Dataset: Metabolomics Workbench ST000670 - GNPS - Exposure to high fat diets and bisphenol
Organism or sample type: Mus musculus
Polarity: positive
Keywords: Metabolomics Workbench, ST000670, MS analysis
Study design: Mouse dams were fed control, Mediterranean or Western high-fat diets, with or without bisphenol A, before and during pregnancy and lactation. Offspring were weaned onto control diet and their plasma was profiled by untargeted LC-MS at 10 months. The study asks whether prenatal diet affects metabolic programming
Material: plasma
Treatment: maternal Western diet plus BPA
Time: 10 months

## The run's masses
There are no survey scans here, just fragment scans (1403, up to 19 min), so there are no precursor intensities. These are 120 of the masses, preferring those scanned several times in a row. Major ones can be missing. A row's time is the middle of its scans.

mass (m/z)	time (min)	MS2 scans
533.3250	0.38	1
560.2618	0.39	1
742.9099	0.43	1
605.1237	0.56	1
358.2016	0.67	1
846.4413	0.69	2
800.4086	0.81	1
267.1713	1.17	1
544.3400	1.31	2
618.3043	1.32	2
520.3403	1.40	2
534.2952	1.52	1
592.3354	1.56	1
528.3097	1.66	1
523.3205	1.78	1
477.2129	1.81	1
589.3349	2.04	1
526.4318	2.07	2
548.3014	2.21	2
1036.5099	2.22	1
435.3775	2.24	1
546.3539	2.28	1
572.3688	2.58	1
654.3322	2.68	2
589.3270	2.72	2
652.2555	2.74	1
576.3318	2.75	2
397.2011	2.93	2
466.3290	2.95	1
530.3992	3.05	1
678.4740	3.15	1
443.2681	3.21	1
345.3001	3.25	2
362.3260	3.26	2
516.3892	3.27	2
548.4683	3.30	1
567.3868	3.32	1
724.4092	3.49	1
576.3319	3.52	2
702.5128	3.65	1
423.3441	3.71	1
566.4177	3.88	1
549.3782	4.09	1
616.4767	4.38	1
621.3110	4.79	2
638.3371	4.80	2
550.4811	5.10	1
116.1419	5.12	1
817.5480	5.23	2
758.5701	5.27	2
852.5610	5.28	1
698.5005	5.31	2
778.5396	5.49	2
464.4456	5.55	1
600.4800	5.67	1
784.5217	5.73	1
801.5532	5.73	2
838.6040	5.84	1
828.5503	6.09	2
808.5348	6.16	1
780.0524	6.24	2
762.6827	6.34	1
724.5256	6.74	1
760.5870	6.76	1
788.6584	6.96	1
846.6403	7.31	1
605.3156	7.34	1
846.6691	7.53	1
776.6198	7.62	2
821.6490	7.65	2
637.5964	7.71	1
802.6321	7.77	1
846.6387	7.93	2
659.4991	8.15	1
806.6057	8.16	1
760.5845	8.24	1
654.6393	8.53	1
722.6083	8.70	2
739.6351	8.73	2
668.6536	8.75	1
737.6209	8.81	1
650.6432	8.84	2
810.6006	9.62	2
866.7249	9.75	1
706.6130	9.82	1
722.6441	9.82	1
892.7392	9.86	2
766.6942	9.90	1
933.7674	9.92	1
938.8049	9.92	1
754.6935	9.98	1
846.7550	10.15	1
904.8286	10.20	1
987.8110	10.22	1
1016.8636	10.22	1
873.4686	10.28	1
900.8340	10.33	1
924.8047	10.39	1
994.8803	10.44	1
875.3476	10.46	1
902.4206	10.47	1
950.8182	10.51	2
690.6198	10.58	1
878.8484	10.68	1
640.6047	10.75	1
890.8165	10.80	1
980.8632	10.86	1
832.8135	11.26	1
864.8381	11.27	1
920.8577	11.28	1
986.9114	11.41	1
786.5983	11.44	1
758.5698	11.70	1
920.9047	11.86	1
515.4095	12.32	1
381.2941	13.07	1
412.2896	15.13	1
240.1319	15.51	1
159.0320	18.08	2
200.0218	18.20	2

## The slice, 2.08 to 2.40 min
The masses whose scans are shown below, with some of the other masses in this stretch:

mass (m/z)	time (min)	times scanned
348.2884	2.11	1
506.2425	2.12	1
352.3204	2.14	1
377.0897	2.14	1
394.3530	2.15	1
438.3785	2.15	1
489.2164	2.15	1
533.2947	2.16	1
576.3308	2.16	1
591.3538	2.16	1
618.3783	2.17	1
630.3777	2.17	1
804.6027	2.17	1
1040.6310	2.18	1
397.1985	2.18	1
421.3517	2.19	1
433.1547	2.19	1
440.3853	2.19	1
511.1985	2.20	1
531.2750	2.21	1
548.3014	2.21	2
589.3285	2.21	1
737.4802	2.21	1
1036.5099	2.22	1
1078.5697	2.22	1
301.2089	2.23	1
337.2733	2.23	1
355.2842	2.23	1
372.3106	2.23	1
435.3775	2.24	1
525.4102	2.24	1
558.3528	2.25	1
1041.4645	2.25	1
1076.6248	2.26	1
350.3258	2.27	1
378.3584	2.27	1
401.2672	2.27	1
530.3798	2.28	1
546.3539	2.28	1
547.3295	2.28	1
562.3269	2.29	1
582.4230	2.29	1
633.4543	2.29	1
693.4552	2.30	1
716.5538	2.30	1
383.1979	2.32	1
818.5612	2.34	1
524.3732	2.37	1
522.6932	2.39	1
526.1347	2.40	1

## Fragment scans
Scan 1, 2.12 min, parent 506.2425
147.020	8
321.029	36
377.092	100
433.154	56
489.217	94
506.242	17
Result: Ion C23H42NO7P2+, likely [M+NH4]+ of C23H38O7P2; structure open. Confidence 0.81.
Possible structures for C23H38O7P2 [M+NH4]+ (probability):
  CC(C)(C)c1cc(C(C)(C)C)c(OP2OCC3(CO2)COP(=O)(O)OC3)c(C(C)(C)C)c1 (in silico) 0.18
  other 0.82
Peak assignments:
  506.242 C23H42NO7P2+ (precursor)
  489.217 C23H39O7P2+ (loss of NH3)
  433.154 C19H31O7P2+ (loss of C4H11N)
  377.092 C15H23O7P2+
  321.029 C11H15O7P2+
  147.020 C5H8O3P+

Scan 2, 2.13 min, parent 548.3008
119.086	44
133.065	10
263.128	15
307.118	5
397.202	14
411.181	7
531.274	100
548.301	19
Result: Ion C33H42NO6+, likely [M+NH4]+ of C33H38O6; structure open. Confidence 0.90.
Peak assignments:
  548.301 C33H42NO6+ (precursor)
  531.274 C33H39O6+ (loss of NH3)
  411.181 C24H27O6+
  397.202 C24H29O5+
  307.118 C16H19O6+
  263.128 C15H19O4+
  133.065 C9H9O+
  119.086 C9H11+

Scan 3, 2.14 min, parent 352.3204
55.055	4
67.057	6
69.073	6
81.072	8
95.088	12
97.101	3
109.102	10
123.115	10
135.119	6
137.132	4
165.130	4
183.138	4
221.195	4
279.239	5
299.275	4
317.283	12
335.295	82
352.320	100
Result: Ion C22H42NO2+, likely [M+NH4]+ of C22H38O2; structure open. Confidence 0.87. Likely class: Fatty Acyls.
Peak assignments:
  352.320 C22H42NO2+ (precursor)
  335.295 C22H39O2+ (loss of NH3)
  317.283 C22H37O+ (loss of H2O + NH3)
  299.275 C22H35+ (loss of 2 H2O + NH3)
  183.138 C11H19O2+
  137.132 C10H17+
  109.102 C8H13+
  97.101 C7H13+
  55.055 C4H7+

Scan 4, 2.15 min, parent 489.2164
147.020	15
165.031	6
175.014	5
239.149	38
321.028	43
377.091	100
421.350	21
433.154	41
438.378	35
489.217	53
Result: Comes out with scan 1, and together they fit one molecule, C23H38O7P2, as [M+NH4]+ there and [M+H]+ here. So this ion is probably C23H39O7P2+.
Peak assignments:
  489.217 C23H39O7P2+ (precursor)
  433.154 C19H31O7P2+ (loss of C4H8)
  377.091 C15H23O7P2+
  321.028 C11H15O7P2+
  165.031 C5H10O4P+
  147.020 C5H8O3P+

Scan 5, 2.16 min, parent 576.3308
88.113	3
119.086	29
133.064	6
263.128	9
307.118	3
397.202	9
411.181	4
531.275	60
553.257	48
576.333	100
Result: Neutral losses: C2H7N to 531.275. Low-mass fragments fit 119.086 C9H11+. Formula: undetermined. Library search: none.

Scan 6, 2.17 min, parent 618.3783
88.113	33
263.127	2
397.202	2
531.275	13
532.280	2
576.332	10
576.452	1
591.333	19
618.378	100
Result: Neutral losses: C3H6 to 576.332. Low-mass fragments fit 88.113 C5H14N+. Formula: undetermined. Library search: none.

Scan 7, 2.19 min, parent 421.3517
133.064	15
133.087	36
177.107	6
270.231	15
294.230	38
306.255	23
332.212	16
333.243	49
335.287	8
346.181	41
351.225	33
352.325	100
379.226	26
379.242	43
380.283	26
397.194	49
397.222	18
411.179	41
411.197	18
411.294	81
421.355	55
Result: Best ion formula, uncertain: C23H49O6+. A better scan would help confirm this. Much of the strong signal is not assigned to this ion.

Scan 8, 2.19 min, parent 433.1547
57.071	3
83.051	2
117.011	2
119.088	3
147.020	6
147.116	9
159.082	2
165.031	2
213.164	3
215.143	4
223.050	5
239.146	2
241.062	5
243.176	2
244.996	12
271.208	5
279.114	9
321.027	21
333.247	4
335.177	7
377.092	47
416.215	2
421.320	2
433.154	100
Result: Neutral losses: C4H8 to 377.092, H3PO4 to 335.177. Low-mass fragments fit 147.116 C11H15+, 57.071 C4H9+. Formula candidates: C20H25N4O5S+ 0.18. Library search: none.

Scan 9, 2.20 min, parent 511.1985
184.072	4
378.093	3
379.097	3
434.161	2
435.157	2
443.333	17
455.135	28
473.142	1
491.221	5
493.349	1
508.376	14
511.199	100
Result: Elutes with scan 1, and the two masses fit one molecule, C23H38O7P2, as [M+NH4]+ there and [M+Na]+ here. That would make the ion C23H38NaO7P2+.
Peak assignments:
  511.199 C23H38NaO7P2+ (precursor)
  455.135 C19H30NaO7P2+ (loss of C4H8)

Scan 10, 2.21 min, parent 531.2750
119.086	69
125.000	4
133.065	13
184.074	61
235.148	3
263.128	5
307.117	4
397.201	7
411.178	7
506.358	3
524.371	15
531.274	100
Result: Comes out with scan 2, and the two masses fit one molecule, C33H38O6, as [M+NH4]+ there and [M+H]+ here. Going by this scan only: Low-mass fragments fit 119.086 C9H11+. Formula candidates: C26H44O9P+ 0.11. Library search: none.

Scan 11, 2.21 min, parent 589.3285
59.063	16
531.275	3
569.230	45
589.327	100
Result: Best ion formula, uncertain: C35H45N2O6+. This ion alone may not settle the call.

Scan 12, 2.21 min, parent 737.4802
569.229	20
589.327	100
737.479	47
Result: Best ion formula, uncertain: C36H74KO12+. This ion alone may not settle the call. Much of the strong signal is not assigned to this ion.

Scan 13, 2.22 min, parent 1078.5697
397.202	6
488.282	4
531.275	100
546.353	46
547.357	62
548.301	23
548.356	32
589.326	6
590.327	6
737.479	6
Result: Elutes with scan 2, and together they fit one molecule, C33H38O6, as [M+NH4]+ there and [2M+NH4]+ here. That would make the ion C66H80NO12+.

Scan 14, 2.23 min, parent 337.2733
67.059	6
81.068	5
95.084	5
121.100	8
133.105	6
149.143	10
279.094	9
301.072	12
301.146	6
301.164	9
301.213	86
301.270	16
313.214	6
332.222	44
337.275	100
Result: The ion is C21H37O3+. A better scan would help confirm this. Much of the strong signal is not assigned to this ion.

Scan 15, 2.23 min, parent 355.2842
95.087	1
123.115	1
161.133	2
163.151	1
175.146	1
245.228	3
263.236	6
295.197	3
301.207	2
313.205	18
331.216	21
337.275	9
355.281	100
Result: Best ion formula, uncertain: C19H40NaO4+. This ion alone may not settle the call.

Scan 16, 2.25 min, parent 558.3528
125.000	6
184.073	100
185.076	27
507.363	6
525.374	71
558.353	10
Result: The ion is C27H54NNaO7P+. Confidence 0.97. Likely class: Glycerophospholipids. This ion alone may not settle the call.

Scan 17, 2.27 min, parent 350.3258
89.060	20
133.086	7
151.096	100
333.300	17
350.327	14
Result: Tentatively 2-[2-(2-tridecoxyethoxy)ethoxy]ethanol, CCCCCCCCCCCCCOCCOCCOCCO or a related isomer (C19H40O4, [M+NH4]+). Confidence 0.51. Likely class: Organooxygen compounds.
Peak assignments:
  350.327 C19H44NO4+ (precursor)
  333.300 C19H41O4+ (loss of NH3)
  151.096 C6H15O4+

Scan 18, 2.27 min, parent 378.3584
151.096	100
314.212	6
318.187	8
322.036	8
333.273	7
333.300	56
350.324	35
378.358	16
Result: Ion C21H48NO4+, likely [M+NH4]+ of C21H44O4; structure open. Confidence 0.71.
Possible structures for C21H44O4 [M+NH4]+ (probability):
  2-[2-(2-pentadecoxyethoxy)ethoxy]ethanol, CCCCCCCCCCCCCCCOCCOCCOCCO 0.42
  other 0.58
Peak assignments:
  378.358 C21H48NO4+ (precursor)
  333.300 C19H41O4+ (loss of C2H7N)
  151.096 C6H15O4+

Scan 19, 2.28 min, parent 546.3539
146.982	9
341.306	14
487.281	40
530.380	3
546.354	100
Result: Probably LPC 18:0, C26H54NO7P, as [M+Na]+. Confidence 0.74.
Peak assignments:
  546.354 C26H54NNaO7P+ (precursor)
  487.281 C23H45NaO7P+ (loss of C3H9N)
  341.306 C21H41O3+
  146.982 C2H5NaO4P+

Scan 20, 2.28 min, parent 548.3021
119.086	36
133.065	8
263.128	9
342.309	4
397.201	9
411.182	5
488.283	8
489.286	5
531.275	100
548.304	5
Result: Ion C33H42NO6+, likely [M+NH4]+ of C33H38O6; structure open. Confidence 0.90.
Peak assignments:
  548.304 C33H42NO6+ (precursor)
  531.275 C33H39O6+ (loss of NH3)
  488.283 C31H38NO4+ (loss of C2H4O2)
  411.182 C24H27O6+
  397.201 C24H29O5+
  263.128 C15H19O4+
  133.065 C9H9O+
  119.086 C9H11+

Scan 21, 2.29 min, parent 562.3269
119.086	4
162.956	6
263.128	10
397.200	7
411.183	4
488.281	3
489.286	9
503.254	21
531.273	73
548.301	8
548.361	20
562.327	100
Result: Appears at about the same time as scan 19, and together they fit one molecule, C26H54NO7P, as [M+Na]+ there and [M+K]+ here. The ion is then C26H54KNO7P+.

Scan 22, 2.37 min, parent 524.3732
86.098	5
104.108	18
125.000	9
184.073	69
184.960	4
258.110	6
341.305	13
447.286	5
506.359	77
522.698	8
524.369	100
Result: [M+H]+ of LPC 18:0, C26H54NO7P (rule-based lipid annotation).
Peak assignments:
  524.369 C26H55NO7P+ (precursor)
  506.359 C26H53NO6P+ (loss of H2O)
  447.286 C23H44O6P+
  341.305 C21H41O3+
  258.110 C8H21NO6P+
  184.073 C5H15NO4P+
  125.000 C2H6O4P+
  104.108 C5H14NO+
  86.098 C5H12N+

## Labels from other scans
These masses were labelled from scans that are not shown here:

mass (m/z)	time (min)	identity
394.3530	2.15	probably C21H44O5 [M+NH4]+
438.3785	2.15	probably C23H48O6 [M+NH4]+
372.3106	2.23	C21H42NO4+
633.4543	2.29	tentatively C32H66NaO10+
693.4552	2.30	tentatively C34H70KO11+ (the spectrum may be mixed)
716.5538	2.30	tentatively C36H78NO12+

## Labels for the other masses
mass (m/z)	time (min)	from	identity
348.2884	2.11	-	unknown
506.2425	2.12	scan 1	probably C23H38O7P2 [M+NH4]+
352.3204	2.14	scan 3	probably C22H38O2 [M+NH4]+
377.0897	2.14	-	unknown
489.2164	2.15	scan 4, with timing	probably [M+H]+ of the molecule that gives 506.2425 (C23H38O7P2)
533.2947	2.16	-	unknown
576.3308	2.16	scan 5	unknown
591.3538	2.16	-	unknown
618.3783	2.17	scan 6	unknown
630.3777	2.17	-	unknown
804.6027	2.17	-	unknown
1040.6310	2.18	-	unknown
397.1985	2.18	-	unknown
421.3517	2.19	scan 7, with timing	probably [M+H]+ of the molecule that gives 438.3785 (C23H48O6)
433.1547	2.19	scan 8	unknown
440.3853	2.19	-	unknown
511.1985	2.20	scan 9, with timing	probably [M+Na]+ of the molecule that gives 506.2425 (C23H38O7P2)
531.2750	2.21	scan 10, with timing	probably [M+H]+ of the molecule that gives 548.3014 (C33H38O6)
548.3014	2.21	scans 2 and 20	probably C33H38O6 [M+NH4]+
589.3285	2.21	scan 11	tentatively C35H45N2O6+
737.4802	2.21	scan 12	tentatively C36H74KO12+ (the spectrum may be mixed)
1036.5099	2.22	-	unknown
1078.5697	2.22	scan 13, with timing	probably [2M+NH4]+ of the molecule that gives 548.3014 (C33H38O6)
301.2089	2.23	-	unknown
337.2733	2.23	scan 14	probably C21H37O3+ (the spectrum may be mixed)
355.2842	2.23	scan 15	tentatively C19H40NaO4+
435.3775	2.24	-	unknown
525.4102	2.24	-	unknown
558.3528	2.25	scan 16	probably C27H54NNaO7P+
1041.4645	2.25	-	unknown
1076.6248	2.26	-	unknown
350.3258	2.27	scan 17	tentatively 2-[2-(2-tridecoxyethoxy)ethoxy]ethanol or an isomer, C19H40O4 [M+NH4]+, usually a lab contaminant
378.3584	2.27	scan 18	probably C21H44O4 [M+NH4]+
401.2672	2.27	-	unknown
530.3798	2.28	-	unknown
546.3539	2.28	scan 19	likely LPC 18:0, C26H54NO7P [M+Na]+
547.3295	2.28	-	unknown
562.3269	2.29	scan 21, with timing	probably [M+K]+ of the molecule that gives 524.3732 (LPC 18:0)
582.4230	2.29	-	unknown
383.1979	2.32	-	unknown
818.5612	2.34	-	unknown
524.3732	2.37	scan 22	LPC 18:0, C26H54NO7P [M+H]+
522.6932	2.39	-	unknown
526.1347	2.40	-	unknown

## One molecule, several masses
- At 2.12 min, 3 masses probably come from one molecule, C23H38O7P2: 506.2425 [M+NH4]+, 489.2164 [M+H]+ and 511.1985 [M+Na]+.
- At 2.15 min, 2 masses probably come from one molecule, C23H48O6: 438.3785 [M+NH4]+ and 421.3517 [M+H]+.
- At 2.21 min, 3 masses probably come from one molecule, C33H38O6: 548.3014 [M+NH4]+, 531.2750 [M+H]+ and 1078.5697 [2M+NH4]+.
- At 2.37 min, 2 masses probably come from one molecule, LPC 18:0 (C26H54NO7P): 524.3732 [M+H]+ and 562.3269 [M+K]+.